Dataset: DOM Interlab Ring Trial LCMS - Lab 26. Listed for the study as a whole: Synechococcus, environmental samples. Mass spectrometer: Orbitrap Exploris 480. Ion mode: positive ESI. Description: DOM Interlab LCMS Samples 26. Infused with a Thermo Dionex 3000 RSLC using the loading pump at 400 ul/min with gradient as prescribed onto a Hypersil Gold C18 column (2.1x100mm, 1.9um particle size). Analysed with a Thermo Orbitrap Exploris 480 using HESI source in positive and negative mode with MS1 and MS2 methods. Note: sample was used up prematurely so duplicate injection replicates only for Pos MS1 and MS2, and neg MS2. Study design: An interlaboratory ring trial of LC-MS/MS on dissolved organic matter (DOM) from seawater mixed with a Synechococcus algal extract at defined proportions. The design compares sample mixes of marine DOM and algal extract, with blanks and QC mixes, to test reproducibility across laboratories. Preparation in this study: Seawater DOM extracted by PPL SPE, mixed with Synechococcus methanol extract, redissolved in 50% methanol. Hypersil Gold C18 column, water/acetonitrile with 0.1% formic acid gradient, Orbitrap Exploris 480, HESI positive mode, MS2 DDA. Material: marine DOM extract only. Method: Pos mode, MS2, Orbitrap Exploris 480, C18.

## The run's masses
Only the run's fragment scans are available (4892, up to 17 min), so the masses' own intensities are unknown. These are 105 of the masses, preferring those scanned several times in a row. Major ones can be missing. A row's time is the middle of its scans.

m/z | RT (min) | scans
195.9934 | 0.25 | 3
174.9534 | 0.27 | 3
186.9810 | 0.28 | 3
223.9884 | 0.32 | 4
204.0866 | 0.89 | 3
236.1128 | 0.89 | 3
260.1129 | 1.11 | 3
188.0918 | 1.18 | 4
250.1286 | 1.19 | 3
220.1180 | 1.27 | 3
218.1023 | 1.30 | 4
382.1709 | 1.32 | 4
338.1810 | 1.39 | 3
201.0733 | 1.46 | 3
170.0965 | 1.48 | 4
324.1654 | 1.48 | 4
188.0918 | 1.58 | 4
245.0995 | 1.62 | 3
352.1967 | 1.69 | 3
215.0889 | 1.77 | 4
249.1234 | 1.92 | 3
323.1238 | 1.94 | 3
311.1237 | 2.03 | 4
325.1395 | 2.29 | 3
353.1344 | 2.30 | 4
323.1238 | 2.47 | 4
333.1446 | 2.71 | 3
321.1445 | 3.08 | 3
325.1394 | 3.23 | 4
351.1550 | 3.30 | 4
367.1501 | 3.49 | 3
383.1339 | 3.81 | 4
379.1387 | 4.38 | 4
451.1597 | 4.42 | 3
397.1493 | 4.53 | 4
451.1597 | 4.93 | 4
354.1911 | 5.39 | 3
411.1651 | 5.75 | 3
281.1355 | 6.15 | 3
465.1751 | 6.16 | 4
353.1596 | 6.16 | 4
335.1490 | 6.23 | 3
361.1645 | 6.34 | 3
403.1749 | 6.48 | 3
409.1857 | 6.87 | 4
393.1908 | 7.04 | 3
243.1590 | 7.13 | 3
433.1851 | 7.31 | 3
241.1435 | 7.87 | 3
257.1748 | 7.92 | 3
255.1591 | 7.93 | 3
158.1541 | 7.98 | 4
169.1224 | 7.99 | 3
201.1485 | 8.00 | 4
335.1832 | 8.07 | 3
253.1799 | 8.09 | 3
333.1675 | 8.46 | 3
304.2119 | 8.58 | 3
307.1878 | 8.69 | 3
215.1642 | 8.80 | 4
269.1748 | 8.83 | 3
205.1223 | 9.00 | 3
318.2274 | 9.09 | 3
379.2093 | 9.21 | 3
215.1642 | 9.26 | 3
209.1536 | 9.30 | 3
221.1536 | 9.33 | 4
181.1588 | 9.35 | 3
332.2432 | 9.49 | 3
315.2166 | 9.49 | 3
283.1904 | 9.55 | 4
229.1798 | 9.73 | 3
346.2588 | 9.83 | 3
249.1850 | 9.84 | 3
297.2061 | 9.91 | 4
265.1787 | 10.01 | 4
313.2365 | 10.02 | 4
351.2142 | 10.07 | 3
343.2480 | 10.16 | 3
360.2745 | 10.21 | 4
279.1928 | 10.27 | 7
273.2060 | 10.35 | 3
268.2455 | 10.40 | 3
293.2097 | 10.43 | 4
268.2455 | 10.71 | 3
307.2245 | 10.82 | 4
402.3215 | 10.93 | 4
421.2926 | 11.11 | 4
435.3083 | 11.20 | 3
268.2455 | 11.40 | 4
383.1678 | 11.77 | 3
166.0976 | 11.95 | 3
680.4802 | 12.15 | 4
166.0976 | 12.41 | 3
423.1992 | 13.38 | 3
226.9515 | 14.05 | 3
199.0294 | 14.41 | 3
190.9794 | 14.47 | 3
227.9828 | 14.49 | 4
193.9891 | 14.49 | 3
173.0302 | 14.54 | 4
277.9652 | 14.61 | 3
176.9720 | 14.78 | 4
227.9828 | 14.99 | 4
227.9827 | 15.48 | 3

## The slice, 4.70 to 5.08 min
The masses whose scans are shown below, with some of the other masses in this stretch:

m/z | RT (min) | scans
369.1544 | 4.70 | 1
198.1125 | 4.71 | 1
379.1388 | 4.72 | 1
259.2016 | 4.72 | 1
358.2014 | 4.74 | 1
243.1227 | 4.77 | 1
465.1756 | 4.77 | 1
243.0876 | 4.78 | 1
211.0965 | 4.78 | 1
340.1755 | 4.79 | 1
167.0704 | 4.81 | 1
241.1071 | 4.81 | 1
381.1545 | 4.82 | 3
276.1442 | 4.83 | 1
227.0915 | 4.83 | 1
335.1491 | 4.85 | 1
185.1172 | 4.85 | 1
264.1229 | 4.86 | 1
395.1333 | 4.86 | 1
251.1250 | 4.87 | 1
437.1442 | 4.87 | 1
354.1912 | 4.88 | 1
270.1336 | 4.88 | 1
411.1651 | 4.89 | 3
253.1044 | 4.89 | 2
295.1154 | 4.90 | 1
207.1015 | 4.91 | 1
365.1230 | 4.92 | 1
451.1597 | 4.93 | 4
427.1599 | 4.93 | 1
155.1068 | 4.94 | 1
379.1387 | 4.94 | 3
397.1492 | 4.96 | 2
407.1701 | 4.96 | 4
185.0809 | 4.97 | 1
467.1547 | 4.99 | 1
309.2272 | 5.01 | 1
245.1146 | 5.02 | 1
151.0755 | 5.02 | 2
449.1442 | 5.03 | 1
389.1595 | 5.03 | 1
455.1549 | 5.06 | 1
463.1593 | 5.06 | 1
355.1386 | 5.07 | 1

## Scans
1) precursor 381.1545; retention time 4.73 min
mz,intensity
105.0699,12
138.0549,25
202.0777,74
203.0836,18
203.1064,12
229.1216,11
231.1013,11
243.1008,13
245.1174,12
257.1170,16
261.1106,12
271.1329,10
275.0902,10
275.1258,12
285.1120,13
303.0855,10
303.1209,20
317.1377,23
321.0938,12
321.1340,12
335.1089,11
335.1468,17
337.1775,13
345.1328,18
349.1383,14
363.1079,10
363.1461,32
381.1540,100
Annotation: Assigned product ions: 345.1328 C19H21O6+, 317.1377 C18H21O5+, 285.1120 C17H17O4+, 257.1170 C16H17O3+, 243.1008 C15H15O3+, 105.0699 C8H9+. Likely formula C19H24O8 ([M+H]+, ion C19H25O8+). Estimated probability 0.92.

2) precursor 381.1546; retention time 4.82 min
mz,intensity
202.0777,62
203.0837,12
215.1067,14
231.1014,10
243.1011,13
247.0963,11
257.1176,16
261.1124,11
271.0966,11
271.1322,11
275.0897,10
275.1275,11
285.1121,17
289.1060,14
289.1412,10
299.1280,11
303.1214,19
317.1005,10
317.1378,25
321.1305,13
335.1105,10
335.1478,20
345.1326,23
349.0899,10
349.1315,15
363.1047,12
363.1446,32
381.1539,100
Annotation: Fragments: 363.1446 C19H23O7+, 345.1326 C19H21O6+, 317.1378 C18H21O5+. Likely formula C19H24O8 ([M+H]+, ion C19H25O8+). Estimated probability 0.93.

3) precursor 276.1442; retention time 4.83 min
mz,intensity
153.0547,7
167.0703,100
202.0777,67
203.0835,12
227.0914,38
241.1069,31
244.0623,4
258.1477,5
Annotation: Precursor loses H2O + NH3 to 241.1069. Fragment formulas: 241.1069 C12H17O5+, 227.0914 C11H15O5+, 167.0703 C9H11O3+. Tentative composition C12H22NO6+. Estimated probability 0.56.

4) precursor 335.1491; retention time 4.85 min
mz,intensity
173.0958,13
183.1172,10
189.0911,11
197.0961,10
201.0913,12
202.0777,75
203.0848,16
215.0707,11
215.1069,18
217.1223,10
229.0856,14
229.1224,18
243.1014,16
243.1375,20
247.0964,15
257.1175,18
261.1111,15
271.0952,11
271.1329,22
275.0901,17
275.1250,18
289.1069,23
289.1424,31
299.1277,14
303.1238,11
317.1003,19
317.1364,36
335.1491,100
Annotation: Fragments: 289.1069 C16H17O5+, 271.1329 C17H19O3+, 243.1375 C16H19O2+, 229.1224 C15H17O2+. Composition C18H23O6+; not identified further. Estimated probability 0.99.

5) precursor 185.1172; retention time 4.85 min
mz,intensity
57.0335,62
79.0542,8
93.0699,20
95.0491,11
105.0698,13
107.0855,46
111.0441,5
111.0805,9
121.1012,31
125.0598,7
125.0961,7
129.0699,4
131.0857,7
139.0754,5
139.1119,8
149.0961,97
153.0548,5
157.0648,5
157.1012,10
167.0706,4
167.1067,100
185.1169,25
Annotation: Assigned ions: 167.1067 C10H15O2+, 149.0961 C10H13O+. Likely formula C10H16O3 ([M+H]+, ion C10H17O3+). Estimated probability 0.81.

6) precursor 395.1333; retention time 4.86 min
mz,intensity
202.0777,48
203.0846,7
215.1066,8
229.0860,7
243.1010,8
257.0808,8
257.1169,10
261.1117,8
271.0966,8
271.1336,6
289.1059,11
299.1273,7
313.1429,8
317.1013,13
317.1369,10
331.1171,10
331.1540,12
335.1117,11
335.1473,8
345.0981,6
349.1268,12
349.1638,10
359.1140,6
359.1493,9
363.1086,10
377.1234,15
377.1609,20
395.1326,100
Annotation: Precursor loses H2O to 377.1234, CH2O2 to 349.1268, C2H4O2 to 335.1117, CH2O2 + H2O to 331.1171. Assigned product ions: 377.1234 C19H21O8+, 335.1117 C17H19O7+, 331.1171 C18H19O6+, 317.1013 C17H17O6+, 257.1169 C16H17O3+, 243.1010 C15H15O3+. Likely formula C19H22O9 ([M+H]+, ion C19H23O9+). Estimated probability 0.83.

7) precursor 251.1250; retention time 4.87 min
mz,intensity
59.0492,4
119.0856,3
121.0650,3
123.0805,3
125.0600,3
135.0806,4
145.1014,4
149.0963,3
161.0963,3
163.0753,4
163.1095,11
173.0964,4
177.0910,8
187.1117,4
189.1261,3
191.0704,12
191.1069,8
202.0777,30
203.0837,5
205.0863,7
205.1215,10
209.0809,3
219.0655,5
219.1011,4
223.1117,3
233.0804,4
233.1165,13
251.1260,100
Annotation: Fragments with one fitting formula: 125.0600 C7H9O2+, 123.0805 C8H11O+, 59.0492 C3H7O+. No formula scored well. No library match.

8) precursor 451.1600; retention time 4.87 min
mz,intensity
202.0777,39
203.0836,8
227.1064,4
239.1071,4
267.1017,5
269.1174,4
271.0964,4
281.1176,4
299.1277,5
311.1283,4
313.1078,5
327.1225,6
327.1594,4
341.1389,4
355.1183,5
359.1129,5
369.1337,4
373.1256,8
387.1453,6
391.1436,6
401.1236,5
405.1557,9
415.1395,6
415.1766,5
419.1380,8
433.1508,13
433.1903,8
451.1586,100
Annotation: Assigned ions: 415.1395 C22H23O8+, 401.1236 C21H21O8+, 359.1129 C19H19O7+, 355.1183 C20H19O6+, 327.1225 C19H19O5+, 313.1078 C18H17O5+. Composition C22H27O10+; not identified further. Estimated probability 0.91.

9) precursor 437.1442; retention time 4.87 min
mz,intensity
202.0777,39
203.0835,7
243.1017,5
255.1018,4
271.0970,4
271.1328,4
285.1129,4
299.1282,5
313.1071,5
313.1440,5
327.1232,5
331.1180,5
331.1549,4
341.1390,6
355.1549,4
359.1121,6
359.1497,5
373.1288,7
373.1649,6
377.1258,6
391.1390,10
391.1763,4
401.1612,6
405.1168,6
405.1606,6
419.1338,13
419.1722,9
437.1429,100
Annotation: Peaks explained: 419.1338 C21H23O9+, 391.1390 C20H23O8+, 373.1288 C20H21O7+. Tentative composition C21H25O10+. Estimated probability 0.76.

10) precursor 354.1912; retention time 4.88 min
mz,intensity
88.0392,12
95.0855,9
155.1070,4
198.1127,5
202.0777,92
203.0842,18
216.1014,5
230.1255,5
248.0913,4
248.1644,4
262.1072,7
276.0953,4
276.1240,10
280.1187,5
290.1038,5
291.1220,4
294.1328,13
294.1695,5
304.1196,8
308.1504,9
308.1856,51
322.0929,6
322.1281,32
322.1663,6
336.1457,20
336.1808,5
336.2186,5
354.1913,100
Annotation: Precursor loses CH2O2 to 308.1856, C2H6O to 308.1504. Composition C18H28NO6+; not identified further. A better scan would help confirm this.

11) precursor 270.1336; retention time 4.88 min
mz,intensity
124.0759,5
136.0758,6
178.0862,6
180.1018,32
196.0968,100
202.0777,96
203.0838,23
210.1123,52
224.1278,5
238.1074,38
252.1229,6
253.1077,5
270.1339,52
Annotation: Precursor loses CH4O to 238.1074, C2H4O2 to 210.1123. Assigned ions: 238.1074 C12H16NO4+, 210.1123 C11H16NO3+, 196.0968 C10H14NO3+. Likely formula C13H19NO5 ([M+H]+, ion C13H20NO5+). Estimated probability 0.70.

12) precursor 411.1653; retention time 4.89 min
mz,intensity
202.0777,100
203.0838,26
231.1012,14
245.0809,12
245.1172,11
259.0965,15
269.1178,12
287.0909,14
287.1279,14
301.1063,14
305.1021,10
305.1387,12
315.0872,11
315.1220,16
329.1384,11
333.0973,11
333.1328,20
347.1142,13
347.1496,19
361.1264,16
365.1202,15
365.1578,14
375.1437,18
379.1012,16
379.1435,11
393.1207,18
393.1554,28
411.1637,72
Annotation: Assigned ions: 393.1554 C20H25O8+, 375.1437 C20H23O7+, 347.1496 C19H23O6+, 333.1328 C18H21O6+. Likely formula C20H26O9 ([M+H]+, ion C20H27O9+). Estimated probability 0.86.

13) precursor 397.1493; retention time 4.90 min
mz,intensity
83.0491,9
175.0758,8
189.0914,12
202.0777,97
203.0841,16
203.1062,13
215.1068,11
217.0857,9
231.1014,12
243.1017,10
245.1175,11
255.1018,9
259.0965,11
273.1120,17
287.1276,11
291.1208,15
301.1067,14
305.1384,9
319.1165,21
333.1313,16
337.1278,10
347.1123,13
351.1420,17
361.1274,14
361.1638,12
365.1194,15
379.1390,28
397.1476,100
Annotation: Fragments: 379.1390 C19H23O8+, 361.1274 C19H21O7+, 301.1067 C17H17O5+, 273.1120 C16H17O4+. Likely formula C19H24O9 ([M+H]+, ion C19H25O9+). Estimated probability 0.93.

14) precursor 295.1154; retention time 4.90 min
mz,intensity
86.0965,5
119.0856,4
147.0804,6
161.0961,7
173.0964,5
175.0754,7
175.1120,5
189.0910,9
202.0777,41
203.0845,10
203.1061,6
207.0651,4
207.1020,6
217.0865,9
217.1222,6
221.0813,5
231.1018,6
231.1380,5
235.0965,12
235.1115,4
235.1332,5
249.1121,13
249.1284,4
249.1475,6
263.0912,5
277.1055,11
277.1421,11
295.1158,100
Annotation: Precursor loses H2O to 277.1055. Fragments with one fitting formula: 119.0856 C9H11+, 86.0965 C5H12N+. No formula scored well. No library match.

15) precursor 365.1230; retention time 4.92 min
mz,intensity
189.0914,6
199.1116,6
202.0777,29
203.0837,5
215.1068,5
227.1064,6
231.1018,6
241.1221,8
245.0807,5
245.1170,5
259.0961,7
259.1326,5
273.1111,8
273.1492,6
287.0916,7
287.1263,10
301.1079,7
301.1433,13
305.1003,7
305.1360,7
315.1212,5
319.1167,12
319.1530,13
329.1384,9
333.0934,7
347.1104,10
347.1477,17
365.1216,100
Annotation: Precursor loses CH2O2 to 319.1167, CH2O2 + H2O to 301.1079, C6H8O6 to 189.0914. Fragment formulas: 319.1167 C17H19O6+, 301.1079 C17H17O5+, 287.0916 C16H15O5+, 241.1221 C16H17O2+. Tentative composition C18H21O8+. Estimated probability 0.72.

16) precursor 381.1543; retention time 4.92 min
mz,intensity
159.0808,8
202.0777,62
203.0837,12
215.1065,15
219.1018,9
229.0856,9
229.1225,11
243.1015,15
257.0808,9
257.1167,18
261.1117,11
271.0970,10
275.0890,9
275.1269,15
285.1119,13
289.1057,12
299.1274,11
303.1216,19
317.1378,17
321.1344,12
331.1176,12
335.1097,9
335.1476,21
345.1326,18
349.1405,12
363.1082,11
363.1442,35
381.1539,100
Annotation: Likely formula C19H24O8 ([M+H]+, ion C19H25O8+). Estimated probability 0.93.

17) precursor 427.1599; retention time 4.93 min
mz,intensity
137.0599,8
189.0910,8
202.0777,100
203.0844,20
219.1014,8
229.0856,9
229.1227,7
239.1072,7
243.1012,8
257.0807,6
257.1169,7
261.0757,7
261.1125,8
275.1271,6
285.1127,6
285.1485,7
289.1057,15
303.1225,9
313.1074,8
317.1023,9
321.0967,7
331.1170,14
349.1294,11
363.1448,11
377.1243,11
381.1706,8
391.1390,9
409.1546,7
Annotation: Precursor loses CH2O2 + H2O to 363.1448. Fragments: 363.1448 C19H23O7+, 331.1170 C18H19O6+, 229.0856 C14H13O3+. Tentative composition C20H27O10+. Estimated probability 0.89.

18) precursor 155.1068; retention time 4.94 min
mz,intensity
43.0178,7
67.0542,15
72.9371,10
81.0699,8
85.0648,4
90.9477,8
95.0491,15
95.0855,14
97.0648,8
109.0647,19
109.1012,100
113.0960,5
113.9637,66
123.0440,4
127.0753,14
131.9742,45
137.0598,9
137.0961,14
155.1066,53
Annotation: Precursor loses H2O to 137.0961, CH2O2 to 109.1012, C2H6O to 109.0647, C2H4O2 to 95.0855. Fragments: 109.1012 C8H13+, 109.0647 C7H9O+, 95.0491 C6H7O+. Likely formula C9H14O2 ([M+H]+, ion C9H15O2+). Estimated probability 0.82.
Chance of each structure for C9H14O2 [M+H]+:
4-Oxo-2-nonenal, CCCCCC(=O)C=CC=O (6%)
5-pentyl-3H-furan-2-one, CCCCCC1=CCC(=O)O1 (6%)
2-propan-2-ylcyclohexane-1,4-dione, CC(C)C1CC(=O)CCC1=O (3%)
none of these (85%)

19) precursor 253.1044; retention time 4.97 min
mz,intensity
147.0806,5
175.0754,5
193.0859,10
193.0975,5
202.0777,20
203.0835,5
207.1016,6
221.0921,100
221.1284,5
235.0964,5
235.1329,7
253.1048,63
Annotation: Composition C11H18NaO5+; not identified further. Another ion of the same compound would help confirm this.

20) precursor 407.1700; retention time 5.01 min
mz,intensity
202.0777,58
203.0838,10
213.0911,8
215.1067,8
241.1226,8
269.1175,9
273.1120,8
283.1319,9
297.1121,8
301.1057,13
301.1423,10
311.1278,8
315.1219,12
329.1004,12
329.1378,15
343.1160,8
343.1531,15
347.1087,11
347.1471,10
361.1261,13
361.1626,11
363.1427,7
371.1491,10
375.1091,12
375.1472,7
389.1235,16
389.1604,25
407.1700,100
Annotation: Precursor loses H2O to 389.1604, 2 H2O to 371.1491, CH2O2 + H2O to 343.1531. Assigned ions: 389.1604 C21H25O7+, 329.1378 C19H21O5+. Likely formula C21H26O8 ([M+H]+, ion C21H27O8+). Estimated probability 0.90.

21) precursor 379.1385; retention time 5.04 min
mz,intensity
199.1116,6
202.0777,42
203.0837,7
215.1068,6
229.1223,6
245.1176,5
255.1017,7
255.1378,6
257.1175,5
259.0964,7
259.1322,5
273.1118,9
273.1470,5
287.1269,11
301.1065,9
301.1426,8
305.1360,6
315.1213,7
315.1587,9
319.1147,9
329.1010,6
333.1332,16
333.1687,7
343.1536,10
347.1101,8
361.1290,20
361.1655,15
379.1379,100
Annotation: Appears at about the same time as scan 13, and together they fit one molecule, C19H24O9, as [M+H]+ there and [M+H-H2O]+ here. So this ion is probably C19H23O8+.

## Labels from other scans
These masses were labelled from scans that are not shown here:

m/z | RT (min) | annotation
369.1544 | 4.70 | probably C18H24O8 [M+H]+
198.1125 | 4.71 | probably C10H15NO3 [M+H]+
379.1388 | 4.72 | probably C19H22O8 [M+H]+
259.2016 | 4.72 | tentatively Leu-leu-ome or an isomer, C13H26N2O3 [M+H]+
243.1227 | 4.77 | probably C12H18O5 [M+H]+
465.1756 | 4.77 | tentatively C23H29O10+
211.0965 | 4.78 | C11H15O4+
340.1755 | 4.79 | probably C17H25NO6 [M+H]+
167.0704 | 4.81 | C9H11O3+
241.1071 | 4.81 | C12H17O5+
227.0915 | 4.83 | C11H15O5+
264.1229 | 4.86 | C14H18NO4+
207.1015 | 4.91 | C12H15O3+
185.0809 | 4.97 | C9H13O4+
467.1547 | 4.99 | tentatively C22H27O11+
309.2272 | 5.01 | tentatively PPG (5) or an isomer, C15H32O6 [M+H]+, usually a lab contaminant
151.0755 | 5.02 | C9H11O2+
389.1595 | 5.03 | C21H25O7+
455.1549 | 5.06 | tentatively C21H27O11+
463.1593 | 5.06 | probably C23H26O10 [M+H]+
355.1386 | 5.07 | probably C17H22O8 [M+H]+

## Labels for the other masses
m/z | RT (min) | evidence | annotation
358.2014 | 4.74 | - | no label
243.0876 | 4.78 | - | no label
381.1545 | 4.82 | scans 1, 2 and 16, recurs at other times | probably C19H24O8 [M+H]+ (perhaps background, or a peak's tail)
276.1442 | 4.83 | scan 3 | tentatively C12H22NO6+
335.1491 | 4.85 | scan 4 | C18H23O6+
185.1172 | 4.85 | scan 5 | probably C10H16O3 [M+H]+
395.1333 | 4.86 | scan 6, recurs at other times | probably C19H22O9 [M+H]+ (perhaps background, or a peak's tail)
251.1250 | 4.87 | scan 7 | no label
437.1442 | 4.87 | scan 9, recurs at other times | tentatively C21H25O10+ (perhaps background, or a peak's tail)
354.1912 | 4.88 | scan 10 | probably C18H28NO6+
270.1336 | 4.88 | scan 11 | probably C13H19NO5 [M+H]+
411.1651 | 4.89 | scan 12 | probably C20H26O9 [M+H]+
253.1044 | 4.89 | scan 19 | probably C11H18NaO5+
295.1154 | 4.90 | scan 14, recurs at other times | no label (perhaps background, or a peak's tail)
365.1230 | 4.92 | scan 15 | tentatively C18H21O8+
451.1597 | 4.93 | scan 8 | C22H27O10+
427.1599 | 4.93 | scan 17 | tentatively C20H27O10+
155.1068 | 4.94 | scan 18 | probably C9H14O2 [M+H]+
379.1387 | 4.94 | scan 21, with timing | probably [M+H-H2O]+ of the molecule that gives 397.1492 (C19H24O9)
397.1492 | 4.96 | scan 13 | probably C19H24O9 [M+H]+
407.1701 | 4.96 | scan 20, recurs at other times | probably C21H26O8 [M+H]+ (perhaps background, or a peak's tail)
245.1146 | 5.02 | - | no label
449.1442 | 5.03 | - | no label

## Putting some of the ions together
- At 4.96 min, 2 masses probably come from one molecule, C19H24O9: 397.1492 [M+H]+ and 379.1387 [M+H-H2O]+.